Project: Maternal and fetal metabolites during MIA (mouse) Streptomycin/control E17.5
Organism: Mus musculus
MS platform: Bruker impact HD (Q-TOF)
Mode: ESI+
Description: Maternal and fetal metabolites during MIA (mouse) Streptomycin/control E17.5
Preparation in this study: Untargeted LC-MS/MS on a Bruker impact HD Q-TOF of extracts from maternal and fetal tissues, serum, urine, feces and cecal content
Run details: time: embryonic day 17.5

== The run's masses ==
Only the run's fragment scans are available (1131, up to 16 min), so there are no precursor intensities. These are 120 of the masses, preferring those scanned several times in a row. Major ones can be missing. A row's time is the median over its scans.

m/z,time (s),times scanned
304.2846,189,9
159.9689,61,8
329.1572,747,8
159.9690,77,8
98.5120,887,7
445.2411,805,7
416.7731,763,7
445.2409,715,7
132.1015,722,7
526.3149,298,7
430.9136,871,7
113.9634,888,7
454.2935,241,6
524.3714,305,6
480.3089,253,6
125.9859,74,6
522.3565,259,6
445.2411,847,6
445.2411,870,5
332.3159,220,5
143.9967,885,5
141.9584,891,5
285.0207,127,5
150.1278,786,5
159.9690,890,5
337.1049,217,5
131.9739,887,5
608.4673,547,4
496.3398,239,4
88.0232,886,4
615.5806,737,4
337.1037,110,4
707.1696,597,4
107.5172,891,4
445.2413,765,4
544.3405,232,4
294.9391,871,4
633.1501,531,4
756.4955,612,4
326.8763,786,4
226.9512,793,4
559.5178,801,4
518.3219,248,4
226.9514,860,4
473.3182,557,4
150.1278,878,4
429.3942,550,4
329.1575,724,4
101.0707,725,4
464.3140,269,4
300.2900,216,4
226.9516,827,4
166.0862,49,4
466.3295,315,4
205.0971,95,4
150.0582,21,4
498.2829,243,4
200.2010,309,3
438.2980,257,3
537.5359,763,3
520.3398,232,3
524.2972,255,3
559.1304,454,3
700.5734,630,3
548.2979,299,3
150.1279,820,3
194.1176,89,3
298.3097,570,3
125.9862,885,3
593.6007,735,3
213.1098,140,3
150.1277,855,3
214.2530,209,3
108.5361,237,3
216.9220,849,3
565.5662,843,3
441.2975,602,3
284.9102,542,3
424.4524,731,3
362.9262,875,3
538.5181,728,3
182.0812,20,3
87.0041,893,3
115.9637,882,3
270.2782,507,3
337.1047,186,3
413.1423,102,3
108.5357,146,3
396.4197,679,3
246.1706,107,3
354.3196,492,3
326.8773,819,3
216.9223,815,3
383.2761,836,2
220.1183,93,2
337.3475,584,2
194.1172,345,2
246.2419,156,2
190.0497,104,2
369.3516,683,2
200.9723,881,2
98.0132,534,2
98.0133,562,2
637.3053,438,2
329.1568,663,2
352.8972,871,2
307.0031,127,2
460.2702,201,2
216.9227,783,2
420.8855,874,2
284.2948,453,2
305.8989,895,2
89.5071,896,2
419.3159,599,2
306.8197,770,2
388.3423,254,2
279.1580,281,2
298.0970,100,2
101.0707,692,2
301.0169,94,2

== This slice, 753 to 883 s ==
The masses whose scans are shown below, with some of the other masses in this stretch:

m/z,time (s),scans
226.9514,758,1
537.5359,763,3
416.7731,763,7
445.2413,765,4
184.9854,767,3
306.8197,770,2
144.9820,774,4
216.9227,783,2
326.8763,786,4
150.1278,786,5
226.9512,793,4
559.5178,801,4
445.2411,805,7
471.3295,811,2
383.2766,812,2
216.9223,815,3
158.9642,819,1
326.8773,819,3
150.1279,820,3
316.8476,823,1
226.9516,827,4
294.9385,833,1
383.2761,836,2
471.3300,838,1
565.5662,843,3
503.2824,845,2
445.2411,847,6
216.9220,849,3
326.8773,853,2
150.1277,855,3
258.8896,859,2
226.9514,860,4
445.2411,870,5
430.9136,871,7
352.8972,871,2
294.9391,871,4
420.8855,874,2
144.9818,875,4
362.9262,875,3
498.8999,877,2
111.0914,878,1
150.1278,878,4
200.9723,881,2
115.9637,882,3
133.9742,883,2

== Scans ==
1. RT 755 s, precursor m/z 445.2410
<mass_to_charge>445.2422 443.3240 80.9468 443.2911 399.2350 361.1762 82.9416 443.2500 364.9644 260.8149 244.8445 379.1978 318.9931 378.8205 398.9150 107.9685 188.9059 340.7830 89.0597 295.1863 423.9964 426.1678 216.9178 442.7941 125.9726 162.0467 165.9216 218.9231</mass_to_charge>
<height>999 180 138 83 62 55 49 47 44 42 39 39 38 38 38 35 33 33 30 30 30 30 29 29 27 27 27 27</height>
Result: Precursor loses CH2O2 to 399.2350.

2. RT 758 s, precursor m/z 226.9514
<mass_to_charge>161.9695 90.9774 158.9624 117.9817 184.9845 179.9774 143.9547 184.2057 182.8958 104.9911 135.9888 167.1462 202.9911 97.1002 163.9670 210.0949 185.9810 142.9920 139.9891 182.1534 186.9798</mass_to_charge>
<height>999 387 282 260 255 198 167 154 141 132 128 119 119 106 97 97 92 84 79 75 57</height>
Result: Reads as salt cluster ion.

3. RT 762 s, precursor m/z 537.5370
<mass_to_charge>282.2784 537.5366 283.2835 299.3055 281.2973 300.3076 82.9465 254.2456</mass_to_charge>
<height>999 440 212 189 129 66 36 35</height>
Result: Ion formula probably C34H69N2O2+. This spectrum alone may not be enough to confirm it.
Peak assignments: 537.5366 C34H69N2O2+ (precursor); 299.3055 C18H39N2O+; 282.2784 C18H36NO+; 281.2973 C18H37N2+
Ranked candidates for C34H68N2O2 [M+H]+: N-[2-(hexadecanoylamino)ethyl]hexadecanamide, CCCCCCCCCCCCCCCC(=O)NCCNC(=O)CCCCCCCCCCCCCCC (36%); none of these (64%)

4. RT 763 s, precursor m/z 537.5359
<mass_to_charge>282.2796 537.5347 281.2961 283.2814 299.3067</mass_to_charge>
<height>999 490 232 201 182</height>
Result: [M+H]+ of C34H68N2O2; a weak lead is N-[2-(hexadecanoylamino)ethyl]hexadecanamide, CCCCCCCCCCCCCCCC(=O)NCCNC(=O)CCCCCCCCCCCCCCC or something close to it.
Peak assignments: 537.5347 C34H69N2O2+ (precursor); 299.3067 C18H39N2O+; 282.2796 C18H36NO+; 281.2961 C18H37N2+
Ranked candidates for C34H68N2O2 [M+H]+: N-[2-(hexadecanoylamino)ethyl]hexadecanamide, CCCCCCCCCCCCCCCC(=O)NCCNC(=O)CCCCCCCCCCCCCCC (40%); none of these (60%)

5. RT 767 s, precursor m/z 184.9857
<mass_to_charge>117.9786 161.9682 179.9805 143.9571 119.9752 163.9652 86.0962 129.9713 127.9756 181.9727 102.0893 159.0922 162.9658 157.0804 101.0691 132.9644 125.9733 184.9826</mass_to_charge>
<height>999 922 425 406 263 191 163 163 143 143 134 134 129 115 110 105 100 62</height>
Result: Reads as inorganic or metal-containing ion.

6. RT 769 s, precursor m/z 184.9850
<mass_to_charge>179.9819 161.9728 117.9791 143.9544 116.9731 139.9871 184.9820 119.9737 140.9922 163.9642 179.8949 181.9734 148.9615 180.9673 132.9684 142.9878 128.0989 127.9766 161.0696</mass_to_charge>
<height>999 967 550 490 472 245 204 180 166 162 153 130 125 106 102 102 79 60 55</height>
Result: Reads as inorganic or metal-containing ion.

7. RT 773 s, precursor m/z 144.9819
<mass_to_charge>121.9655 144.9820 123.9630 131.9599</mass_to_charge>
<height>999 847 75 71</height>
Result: Reads as inorganic or metal-containing ion.

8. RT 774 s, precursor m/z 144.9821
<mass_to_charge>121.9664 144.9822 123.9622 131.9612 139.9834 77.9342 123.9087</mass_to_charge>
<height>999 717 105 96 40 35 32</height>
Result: Reads as inorganic or metal-containing ion.

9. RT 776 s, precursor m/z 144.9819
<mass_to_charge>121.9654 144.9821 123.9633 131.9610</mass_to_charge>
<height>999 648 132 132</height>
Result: Reads as inorganic or metal-containing ion.

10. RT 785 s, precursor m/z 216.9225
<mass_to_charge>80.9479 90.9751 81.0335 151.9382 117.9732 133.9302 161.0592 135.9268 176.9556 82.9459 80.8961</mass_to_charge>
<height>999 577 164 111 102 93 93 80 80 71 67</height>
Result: Reads as inorganic or metal-containing ion.

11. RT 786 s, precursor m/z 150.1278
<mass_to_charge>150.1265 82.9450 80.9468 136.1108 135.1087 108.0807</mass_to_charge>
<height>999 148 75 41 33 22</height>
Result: Precursor loses C3H6 to 108.0807.

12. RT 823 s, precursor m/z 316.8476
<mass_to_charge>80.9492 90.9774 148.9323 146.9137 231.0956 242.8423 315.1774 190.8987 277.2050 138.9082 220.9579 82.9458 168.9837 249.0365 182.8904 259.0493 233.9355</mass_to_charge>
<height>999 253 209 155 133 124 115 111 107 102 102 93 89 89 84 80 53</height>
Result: Reads as inorganic or metal-containing ion. A better scan would help confirm this.

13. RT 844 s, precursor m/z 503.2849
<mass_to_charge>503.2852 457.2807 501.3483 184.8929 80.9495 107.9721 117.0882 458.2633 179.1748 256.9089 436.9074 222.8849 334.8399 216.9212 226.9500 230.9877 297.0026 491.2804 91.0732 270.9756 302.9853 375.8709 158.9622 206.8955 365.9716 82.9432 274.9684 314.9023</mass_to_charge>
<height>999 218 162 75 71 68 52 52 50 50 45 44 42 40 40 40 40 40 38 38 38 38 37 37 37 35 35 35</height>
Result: Precursor loses CH3NO to 458.2633, CH2O2 to 457.2807.

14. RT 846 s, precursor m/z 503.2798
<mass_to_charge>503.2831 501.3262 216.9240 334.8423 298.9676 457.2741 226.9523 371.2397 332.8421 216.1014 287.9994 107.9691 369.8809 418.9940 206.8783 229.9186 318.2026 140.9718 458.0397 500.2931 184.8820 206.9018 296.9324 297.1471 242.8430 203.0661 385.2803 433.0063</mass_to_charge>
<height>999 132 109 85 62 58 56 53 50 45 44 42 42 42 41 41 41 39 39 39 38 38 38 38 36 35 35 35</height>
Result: Precursor loses CH2O2 to 457.2741, C5H8O4 to 371.2397.

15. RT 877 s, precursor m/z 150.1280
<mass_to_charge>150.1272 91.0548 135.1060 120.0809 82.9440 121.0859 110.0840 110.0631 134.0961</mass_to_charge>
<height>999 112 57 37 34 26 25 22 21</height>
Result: Composition C10H16N+; not identified further. A better scan would help confirm this.
Peak assignments: 150.1272 C10H16N+ (precursor); 134.0961 C9H12N+ loss of CH4; 120.0809 C8H10N+ loss of C2H6; 91.0548 C7H7+ loss of C3H9N

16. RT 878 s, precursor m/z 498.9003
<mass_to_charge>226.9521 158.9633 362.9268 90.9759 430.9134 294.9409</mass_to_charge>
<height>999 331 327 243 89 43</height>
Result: Reads as salt cluster ion.

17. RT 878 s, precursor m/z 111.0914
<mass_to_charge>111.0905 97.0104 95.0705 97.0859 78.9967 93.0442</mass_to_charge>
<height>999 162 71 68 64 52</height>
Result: Ion formula probably C6H11N2+.

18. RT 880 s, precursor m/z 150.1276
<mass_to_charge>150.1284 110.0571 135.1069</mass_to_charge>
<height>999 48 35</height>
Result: Ion formula probably C10H16N+. A better scan would help confirm this.

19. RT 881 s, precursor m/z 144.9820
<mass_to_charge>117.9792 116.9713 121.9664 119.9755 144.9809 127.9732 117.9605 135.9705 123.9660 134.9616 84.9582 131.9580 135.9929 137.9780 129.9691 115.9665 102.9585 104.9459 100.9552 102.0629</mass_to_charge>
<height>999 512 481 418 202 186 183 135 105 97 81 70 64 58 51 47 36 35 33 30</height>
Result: Reads as inorganic or metal-containing ion.

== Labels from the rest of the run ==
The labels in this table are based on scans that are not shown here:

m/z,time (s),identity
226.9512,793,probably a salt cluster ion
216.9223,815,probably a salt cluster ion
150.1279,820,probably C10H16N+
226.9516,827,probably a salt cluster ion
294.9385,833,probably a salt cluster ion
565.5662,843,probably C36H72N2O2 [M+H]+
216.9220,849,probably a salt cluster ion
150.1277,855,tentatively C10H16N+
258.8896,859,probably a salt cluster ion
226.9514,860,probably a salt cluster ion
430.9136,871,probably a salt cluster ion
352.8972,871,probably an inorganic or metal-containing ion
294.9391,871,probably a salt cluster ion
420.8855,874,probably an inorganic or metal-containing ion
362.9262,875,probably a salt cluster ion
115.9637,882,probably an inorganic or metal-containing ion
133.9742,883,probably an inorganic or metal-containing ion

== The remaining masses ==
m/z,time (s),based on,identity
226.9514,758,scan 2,probably a salt cluster ion
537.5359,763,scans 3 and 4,"tentatively N-[2-(hexadecanoylamino)ethyl]hexadecanamide or an isomer, C34H68N2O2 [M+H]+, usually a lab contaminant"
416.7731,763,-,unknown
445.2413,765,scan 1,unknown
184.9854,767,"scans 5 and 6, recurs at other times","probably an inorganic or metal-containing ion (perhaps background, or a peak's tail)"
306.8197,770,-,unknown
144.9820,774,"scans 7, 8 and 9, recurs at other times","probably an inorganic or metal-containing ion (perhaps background, or a peak's tail)"
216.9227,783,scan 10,probably an inorganic or metal-containing ion
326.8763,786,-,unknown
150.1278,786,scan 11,unknown
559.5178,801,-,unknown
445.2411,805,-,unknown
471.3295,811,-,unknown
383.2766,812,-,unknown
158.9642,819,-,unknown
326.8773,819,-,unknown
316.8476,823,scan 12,probably an inorganic or metal-containing ion
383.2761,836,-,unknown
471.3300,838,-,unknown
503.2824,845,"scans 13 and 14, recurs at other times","unknown (perhaps background, or a peak's tail)"
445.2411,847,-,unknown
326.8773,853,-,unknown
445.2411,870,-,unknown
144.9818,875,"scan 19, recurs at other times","probably an inorganic or metal-containing ion (perhaps background, or a peak's tail)"
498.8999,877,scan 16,probably a salt cluster ion
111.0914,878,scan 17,tentatively C6H11N2+
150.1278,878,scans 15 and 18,probably C10H16N+
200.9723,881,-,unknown